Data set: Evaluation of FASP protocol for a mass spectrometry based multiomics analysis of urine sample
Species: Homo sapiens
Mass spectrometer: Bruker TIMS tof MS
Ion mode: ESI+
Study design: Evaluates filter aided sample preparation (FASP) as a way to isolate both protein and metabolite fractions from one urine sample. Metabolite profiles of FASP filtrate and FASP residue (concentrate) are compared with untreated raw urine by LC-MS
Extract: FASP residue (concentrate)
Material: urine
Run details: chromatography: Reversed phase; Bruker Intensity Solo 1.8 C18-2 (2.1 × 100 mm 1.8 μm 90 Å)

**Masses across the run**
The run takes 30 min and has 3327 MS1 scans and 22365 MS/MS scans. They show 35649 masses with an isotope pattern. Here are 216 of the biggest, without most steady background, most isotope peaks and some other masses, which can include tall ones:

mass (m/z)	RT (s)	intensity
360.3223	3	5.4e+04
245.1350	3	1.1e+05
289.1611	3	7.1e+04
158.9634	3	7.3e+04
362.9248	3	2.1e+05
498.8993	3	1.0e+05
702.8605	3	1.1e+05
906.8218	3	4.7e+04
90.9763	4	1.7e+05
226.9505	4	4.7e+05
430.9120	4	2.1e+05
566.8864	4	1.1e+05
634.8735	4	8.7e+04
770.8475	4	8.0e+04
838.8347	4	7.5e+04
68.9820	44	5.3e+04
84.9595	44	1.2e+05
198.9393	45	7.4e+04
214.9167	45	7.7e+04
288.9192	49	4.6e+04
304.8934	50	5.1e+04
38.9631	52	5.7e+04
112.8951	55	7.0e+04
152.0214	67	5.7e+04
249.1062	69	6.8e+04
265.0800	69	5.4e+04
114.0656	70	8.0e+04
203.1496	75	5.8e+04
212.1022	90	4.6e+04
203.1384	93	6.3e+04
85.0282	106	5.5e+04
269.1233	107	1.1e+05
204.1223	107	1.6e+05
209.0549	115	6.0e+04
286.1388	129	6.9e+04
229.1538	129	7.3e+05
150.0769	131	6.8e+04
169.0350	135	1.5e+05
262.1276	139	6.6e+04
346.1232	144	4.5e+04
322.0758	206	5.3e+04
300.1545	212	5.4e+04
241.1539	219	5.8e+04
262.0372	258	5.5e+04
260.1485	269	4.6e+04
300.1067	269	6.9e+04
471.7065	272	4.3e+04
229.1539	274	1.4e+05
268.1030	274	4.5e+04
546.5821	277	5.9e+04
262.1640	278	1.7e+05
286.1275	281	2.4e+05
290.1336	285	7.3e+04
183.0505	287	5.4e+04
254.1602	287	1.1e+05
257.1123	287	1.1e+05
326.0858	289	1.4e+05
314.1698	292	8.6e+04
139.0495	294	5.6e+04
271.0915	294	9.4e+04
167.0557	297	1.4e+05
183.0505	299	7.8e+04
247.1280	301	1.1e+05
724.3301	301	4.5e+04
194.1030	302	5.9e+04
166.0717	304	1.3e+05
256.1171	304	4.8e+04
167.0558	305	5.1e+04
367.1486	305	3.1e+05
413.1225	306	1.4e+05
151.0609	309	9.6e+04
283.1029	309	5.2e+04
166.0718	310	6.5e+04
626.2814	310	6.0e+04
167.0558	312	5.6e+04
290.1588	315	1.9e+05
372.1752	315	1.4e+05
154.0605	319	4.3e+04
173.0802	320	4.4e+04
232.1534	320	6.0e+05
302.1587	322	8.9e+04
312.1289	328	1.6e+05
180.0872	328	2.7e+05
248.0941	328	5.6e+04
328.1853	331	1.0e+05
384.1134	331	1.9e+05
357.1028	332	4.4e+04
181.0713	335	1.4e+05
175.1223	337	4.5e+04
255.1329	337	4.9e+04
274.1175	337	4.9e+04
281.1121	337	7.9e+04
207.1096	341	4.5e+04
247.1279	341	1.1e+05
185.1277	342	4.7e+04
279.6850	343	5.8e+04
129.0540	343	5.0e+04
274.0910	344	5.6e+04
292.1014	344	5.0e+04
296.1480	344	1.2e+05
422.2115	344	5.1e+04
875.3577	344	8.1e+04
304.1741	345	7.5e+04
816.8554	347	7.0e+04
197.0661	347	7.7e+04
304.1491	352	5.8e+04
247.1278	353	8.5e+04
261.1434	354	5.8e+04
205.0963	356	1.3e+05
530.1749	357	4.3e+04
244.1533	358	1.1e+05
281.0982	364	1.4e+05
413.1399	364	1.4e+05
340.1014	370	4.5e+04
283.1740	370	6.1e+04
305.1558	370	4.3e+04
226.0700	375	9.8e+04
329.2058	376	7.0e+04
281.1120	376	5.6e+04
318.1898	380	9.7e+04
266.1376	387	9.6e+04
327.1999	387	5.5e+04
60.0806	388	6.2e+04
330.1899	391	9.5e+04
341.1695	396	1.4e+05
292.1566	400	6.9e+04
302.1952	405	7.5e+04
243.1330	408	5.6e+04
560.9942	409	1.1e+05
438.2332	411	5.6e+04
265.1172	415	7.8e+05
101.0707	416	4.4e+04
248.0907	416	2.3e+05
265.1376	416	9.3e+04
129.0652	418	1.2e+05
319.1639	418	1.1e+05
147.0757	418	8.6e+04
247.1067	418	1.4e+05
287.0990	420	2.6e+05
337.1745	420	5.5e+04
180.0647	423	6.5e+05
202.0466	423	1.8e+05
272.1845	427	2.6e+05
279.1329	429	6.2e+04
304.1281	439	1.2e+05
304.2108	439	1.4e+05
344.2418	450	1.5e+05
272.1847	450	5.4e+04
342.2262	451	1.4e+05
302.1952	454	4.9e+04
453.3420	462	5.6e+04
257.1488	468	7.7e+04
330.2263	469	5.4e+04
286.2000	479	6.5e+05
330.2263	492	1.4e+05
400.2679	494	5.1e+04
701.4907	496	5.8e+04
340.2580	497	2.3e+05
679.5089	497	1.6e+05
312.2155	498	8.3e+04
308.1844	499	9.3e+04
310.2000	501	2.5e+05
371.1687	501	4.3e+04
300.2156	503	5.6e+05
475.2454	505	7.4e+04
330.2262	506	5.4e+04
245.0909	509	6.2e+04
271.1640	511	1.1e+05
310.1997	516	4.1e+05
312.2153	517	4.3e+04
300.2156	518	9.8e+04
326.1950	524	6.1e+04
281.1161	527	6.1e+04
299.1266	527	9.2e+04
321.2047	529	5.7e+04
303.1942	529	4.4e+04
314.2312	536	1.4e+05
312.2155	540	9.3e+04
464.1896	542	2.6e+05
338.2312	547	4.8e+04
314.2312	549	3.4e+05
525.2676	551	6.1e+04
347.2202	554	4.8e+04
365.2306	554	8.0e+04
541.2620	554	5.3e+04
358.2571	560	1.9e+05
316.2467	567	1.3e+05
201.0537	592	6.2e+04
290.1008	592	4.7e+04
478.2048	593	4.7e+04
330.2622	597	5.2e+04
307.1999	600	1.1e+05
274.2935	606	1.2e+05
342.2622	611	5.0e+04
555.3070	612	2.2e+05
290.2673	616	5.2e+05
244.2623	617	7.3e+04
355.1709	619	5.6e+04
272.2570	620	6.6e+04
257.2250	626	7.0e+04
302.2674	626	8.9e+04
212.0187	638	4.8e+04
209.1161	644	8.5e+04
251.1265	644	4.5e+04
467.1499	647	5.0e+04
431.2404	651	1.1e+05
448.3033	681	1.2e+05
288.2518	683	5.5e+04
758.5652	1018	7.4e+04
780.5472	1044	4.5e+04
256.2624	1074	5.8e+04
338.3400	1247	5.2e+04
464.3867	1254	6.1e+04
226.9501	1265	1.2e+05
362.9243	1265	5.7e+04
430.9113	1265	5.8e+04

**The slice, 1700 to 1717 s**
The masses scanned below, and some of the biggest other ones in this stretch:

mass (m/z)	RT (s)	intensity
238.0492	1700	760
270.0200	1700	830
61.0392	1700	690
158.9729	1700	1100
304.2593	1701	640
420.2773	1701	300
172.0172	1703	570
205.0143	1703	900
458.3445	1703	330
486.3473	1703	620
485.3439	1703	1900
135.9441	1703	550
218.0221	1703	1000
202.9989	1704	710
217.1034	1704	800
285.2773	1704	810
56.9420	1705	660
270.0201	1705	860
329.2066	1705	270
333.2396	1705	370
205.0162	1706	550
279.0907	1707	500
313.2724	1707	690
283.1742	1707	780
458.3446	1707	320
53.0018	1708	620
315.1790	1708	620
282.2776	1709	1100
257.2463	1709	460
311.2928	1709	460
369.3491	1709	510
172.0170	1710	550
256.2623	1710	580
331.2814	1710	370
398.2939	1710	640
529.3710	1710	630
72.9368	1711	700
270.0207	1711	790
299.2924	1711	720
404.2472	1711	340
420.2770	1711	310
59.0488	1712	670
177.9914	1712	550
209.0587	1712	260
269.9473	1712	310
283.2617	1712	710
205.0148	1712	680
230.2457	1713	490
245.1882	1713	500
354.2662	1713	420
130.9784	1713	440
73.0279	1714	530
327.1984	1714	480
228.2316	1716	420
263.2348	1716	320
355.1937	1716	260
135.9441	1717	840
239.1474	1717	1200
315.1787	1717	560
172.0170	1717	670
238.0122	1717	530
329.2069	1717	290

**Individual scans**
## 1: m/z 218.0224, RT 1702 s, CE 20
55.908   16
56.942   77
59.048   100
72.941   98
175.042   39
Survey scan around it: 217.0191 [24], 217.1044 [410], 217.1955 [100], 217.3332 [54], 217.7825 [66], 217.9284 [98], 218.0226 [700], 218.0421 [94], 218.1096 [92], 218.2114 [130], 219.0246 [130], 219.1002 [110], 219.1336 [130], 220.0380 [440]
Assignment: Reads as inorganic or metal-containing ion. A better scan would help confirm this. Confidence 0.78.

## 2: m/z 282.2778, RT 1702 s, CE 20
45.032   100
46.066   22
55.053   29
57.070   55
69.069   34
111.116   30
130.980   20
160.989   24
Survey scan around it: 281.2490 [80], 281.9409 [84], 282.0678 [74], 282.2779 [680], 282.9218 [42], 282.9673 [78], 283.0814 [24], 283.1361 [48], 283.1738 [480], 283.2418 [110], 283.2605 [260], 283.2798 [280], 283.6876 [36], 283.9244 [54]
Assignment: Ion formula C18H36NO+; adduct and structure open. Confidence 0.97.
Peak assignments:
- 45.032 = C2H5O+
- 55.053 = C4H7+
- 57.070 = C4H9+
- 69.069 = C5H9+
- 111.116 = C8H15+

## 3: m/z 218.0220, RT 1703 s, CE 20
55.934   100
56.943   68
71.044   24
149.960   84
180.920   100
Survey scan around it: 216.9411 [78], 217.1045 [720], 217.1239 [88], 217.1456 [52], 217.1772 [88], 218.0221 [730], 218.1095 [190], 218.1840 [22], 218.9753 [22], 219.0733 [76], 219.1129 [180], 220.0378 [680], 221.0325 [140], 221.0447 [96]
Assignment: Reads as inorganic or metal-containing ion. Confidence 0.65.

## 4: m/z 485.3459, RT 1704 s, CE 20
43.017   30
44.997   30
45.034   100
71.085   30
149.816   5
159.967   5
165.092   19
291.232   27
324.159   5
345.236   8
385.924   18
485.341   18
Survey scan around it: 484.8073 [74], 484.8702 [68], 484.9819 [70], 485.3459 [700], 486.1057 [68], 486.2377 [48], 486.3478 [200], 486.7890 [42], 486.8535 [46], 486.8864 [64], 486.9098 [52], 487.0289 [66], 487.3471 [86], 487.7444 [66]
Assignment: Formula candidates: C27H49O7+, score 0.69. The first would be C27H48O7 as [M+H]+. Under C27H49O7+: assigned product ions: 291.232 C19H31O2+, 71.085 C5H11+, 45.034 C2H5O+, 44.997 CHO2+, 43.017 C2H3O+.

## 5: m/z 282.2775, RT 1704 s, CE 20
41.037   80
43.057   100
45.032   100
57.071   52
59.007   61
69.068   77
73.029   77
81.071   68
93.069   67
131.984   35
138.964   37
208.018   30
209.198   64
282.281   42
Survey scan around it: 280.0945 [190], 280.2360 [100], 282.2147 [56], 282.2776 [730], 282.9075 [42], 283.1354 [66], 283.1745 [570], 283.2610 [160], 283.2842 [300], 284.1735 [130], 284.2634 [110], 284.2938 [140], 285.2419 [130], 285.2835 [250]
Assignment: Ion formula C18H36NO+; adduct and structure open. A better scan would help confirm this. Much of the strong signal is not assigned to this ion.

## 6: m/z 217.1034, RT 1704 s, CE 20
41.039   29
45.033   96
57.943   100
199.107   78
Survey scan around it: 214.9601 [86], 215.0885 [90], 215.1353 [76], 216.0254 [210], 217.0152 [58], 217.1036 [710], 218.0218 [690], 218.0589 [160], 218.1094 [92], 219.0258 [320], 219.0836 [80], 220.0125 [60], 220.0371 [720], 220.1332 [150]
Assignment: Reads as inorganic or metal-containing ion. A better scan would help confirm this. Confidence 0.78.

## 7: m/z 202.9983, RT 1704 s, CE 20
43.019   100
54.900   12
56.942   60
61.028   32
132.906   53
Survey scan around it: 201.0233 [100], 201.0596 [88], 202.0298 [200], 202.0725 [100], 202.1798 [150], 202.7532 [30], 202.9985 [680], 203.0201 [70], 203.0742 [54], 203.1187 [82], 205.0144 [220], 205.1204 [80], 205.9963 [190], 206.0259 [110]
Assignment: Precursor loses C6H10O4 to 56.942. Fragments with one fitting formula: 61.028 C2H5O2+.

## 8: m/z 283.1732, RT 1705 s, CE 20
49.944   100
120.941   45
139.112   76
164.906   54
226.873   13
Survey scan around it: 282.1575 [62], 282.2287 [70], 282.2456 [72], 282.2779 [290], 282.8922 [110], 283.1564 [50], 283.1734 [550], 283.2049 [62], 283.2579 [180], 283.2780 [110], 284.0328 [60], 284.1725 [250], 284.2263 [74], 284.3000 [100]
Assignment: Ion formula probably C12H27O7+. A better scan would help confirm this. Much of the strong signal is not assigned to this ion.

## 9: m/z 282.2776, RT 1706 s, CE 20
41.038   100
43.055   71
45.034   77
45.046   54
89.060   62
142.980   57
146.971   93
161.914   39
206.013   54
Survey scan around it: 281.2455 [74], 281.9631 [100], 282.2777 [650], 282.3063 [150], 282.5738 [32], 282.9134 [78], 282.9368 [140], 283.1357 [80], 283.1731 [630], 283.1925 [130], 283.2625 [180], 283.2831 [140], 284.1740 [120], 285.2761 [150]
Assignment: Ion formula probably C18H36NO+. Much of the strong signal is not assigned to this ion.

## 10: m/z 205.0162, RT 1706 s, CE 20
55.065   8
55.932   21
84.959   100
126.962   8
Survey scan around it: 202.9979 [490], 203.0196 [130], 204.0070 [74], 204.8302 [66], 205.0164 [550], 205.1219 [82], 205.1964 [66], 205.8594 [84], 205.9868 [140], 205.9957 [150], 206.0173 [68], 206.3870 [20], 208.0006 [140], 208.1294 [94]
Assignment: Reads as inorganic or metal-containing ion. Confidence 0.65.

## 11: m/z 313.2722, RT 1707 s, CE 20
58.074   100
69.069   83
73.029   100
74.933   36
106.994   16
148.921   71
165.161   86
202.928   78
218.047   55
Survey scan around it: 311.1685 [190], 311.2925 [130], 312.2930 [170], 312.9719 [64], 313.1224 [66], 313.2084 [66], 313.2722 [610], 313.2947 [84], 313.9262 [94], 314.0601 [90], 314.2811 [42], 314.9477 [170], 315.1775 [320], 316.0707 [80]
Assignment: Ion formula probably C19H37O3+. Much of the strong signal is not assigned to this ion.

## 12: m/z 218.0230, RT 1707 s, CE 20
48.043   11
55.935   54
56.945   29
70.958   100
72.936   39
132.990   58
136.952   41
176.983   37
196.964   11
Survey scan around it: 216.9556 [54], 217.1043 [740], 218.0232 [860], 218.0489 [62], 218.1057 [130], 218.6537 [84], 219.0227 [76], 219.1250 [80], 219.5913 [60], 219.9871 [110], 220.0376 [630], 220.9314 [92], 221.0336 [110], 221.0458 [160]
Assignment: Reads as inorganic or metal-containing ion. Confidence 0.65.

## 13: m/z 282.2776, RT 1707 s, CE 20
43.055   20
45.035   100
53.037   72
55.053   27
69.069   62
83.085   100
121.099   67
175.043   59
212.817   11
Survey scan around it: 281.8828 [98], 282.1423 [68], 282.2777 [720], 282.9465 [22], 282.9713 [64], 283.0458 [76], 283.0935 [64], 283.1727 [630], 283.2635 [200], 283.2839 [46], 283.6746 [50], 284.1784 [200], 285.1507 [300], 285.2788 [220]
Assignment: Ion formula probably C18H36NO+. Much of the strong signal is not assigned to this ion.

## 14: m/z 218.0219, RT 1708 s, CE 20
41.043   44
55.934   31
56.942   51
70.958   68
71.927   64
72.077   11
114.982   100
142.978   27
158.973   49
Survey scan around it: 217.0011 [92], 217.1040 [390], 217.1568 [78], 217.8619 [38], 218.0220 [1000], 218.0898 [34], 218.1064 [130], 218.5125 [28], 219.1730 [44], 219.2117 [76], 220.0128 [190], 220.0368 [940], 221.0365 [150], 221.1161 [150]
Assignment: Reads as inorganic or metal-containing ion. Confidence 0.65.

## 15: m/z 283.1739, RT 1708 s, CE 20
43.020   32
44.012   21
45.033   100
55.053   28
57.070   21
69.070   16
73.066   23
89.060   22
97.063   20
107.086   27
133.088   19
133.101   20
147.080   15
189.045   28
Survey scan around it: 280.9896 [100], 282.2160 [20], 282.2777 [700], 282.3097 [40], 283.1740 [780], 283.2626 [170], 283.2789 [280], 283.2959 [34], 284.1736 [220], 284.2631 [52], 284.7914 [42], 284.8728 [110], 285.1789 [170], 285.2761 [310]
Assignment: C12H27O7+; most likely C12H26O7 as [M+H]+. No structure assigned. Confidence 0.71.
Structure candidates for C12H26O7 [M+H]+, most likely first:
- 0.44 Hexaethylene glycol, OCCOCCOCCOCCOCCOCCO
- 0.56 something else
Peak assignments:
- 45.033 = C2H5O+
- 55.053 = C4H7+
- 57.070 = C4H9+
- 69.070 = C5H9+
- 89.060 = C4H9O2+
- 97.063 = C6H9O+
- 107.086 = C8H11+
- 133.101 = C10H13+
- 147.080 = C10H11O+

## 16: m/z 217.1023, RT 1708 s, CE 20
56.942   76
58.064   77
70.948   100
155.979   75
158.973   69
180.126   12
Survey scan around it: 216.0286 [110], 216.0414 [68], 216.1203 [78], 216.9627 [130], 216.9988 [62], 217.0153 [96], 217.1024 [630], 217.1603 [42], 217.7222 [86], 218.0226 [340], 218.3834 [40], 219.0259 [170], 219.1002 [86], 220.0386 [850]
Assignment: Reads as inorganic or metal-containing ion. A better scan would help confirm this. Confidence 0.76.

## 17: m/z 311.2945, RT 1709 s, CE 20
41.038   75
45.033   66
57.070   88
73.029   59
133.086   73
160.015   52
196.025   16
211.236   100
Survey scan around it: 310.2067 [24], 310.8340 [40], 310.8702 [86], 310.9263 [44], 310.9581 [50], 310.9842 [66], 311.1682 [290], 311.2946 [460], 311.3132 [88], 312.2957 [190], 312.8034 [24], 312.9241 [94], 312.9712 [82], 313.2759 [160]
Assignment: Fragments with one fitting formula: 57.070 C4H9+, 45.033 C2H5O+, 41.038 C3H5+. The spectrum may be mixed.

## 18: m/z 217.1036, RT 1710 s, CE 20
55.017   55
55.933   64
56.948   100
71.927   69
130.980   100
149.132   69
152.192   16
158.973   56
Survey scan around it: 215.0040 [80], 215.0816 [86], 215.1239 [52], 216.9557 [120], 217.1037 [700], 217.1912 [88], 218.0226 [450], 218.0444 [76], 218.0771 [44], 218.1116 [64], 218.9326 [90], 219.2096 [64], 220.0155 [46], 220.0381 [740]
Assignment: Reads as inorganic or metal-containing ion. A better scan would help confirm this. Confidence 0.78.

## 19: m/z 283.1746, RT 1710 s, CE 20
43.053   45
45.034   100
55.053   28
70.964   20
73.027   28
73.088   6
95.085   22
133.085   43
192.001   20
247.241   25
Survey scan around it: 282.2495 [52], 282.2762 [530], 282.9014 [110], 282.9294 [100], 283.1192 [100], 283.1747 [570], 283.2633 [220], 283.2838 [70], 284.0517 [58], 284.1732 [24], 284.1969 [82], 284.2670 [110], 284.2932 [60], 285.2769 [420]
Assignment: Ion formula C12H27O7+; adduct and structure open. A better scan would help confirm this. Confidence 0.93. The spectrum may be mixed.
Peak assignments:
- 43.053 = C3H7+
- 45.034 = C2H5O+
- 55.053 = C4H7+
- 95.085 = C7H11+
- 133.085 = C6H13O3+

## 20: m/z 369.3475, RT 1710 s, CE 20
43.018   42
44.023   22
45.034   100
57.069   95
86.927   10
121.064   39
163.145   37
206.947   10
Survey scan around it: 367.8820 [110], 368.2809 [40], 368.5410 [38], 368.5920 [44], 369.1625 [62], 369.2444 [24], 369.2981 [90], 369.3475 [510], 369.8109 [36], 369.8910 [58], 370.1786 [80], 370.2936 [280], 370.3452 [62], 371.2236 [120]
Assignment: Fragments with one fitting formula: 57.069 C4H9+, 45.034 C2H5O+, 43.018 C2H3O+.

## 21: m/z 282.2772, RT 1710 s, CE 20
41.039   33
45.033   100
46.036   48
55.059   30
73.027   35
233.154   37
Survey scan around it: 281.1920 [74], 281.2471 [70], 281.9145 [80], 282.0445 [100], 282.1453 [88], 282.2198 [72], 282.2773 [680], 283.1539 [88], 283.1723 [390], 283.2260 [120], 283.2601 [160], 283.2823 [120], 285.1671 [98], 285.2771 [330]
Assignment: Ion formula probably C18H36NO+. Much of the strong signal is not assigned to this ion.

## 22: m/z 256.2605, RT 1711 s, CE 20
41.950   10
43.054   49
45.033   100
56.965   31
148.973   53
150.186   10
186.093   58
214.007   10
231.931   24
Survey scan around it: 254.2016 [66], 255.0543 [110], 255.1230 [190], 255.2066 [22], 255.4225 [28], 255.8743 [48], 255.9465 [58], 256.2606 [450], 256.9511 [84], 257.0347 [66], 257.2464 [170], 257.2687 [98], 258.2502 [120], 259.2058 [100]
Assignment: Fragments with one fitting formula: 45.033 C2H5O+, 43.054 C3H7+.

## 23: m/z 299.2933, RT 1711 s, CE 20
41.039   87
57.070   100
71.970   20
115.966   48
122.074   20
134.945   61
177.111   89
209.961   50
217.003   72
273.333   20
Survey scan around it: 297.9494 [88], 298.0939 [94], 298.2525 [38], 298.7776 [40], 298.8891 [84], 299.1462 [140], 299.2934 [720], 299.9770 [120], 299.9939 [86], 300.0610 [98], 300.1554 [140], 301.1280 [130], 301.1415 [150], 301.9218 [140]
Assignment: Ion formula C19H39O2+; adduct and structure open. Much of the strong signal is not assigned to this ion.

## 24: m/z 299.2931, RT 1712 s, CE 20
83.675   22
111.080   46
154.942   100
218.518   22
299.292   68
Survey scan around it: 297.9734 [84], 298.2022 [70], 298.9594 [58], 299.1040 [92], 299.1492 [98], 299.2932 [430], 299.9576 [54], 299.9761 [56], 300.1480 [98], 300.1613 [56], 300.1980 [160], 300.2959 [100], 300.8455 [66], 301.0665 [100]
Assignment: Ion formula C19H39O2+; adduct and structure open. A better scan would help confirm this. Much of the strong signal is not assigned to this ion.

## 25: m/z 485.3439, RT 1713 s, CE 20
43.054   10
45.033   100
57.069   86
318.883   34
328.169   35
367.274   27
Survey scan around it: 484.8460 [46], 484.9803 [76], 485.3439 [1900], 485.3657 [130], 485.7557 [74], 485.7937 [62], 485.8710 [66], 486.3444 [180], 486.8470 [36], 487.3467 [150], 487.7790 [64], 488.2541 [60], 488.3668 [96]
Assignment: Fragments with one fitting formula: 45.033 C2H5O+, 43.054 C3H7+.

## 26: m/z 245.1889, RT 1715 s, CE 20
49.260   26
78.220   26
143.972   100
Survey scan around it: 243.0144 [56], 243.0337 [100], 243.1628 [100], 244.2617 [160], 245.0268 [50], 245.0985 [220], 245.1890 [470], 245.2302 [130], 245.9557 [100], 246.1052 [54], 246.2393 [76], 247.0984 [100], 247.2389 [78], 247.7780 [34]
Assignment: Ion formula probably C17H25O+. A better scan would help confirm this. The spectrum may be mixed.

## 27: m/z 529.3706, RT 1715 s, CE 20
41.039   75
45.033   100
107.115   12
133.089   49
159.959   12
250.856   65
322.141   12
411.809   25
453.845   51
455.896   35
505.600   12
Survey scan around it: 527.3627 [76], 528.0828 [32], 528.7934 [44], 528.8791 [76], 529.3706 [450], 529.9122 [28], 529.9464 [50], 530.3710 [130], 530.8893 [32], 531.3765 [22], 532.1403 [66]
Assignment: Fragments with one fitting formula: 45.033 C2H5O+, 41.039 C3H5+.

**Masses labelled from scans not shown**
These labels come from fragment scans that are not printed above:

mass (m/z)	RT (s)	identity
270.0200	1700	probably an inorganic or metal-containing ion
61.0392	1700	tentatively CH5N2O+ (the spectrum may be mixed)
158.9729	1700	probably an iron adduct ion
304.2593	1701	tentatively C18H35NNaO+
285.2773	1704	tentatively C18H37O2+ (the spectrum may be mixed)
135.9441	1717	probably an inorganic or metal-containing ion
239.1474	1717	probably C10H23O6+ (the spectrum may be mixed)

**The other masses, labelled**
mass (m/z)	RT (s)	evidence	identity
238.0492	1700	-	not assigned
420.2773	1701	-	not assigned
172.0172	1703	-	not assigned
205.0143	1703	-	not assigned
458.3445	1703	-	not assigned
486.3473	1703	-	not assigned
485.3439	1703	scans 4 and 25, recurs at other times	not assigned (perhaps background, or a peak's tail)
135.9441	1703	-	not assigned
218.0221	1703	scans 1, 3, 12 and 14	probably an inorganic or metal-containing ion
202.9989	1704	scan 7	not assigned
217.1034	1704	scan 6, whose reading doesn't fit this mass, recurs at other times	not assigned (perhaps background, or a peak's tail)
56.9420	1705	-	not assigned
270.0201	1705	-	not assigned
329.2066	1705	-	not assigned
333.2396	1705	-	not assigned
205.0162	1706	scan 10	probably an inorganic or metal-containing ion
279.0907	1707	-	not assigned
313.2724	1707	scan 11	tentatively C19H37O3+ (the spectrum may be mixed)
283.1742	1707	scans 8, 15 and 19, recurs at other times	probably C12H26O7 [M+H]+ (perhaps background, or a peak's tail)
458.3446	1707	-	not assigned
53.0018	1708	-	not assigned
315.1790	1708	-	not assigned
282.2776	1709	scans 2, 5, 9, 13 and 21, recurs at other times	C18H36NO+ (perhaps background, or a peak's tail)
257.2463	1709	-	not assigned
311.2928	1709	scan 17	not assigned
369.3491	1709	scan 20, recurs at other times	not assigned (perhaps background, or a peak's tail)
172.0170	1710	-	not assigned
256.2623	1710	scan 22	not assigned
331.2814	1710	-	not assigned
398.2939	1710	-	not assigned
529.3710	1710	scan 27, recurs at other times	not assigned (perhaps background, or a peak's tail)
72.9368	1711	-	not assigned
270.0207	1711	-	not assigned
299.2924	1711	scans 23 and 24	probably C19H39O2+ (the spectrum may be mixed)
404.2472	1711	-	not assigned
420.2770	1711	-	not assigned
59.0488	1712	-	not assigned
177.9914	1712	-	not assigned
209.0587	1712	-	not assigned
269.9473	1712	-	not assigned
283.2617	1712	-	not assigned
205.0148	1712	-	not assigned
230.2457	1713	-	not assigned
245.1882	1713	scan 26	tentatively C17H25O+ (the spectrum may be mixed)
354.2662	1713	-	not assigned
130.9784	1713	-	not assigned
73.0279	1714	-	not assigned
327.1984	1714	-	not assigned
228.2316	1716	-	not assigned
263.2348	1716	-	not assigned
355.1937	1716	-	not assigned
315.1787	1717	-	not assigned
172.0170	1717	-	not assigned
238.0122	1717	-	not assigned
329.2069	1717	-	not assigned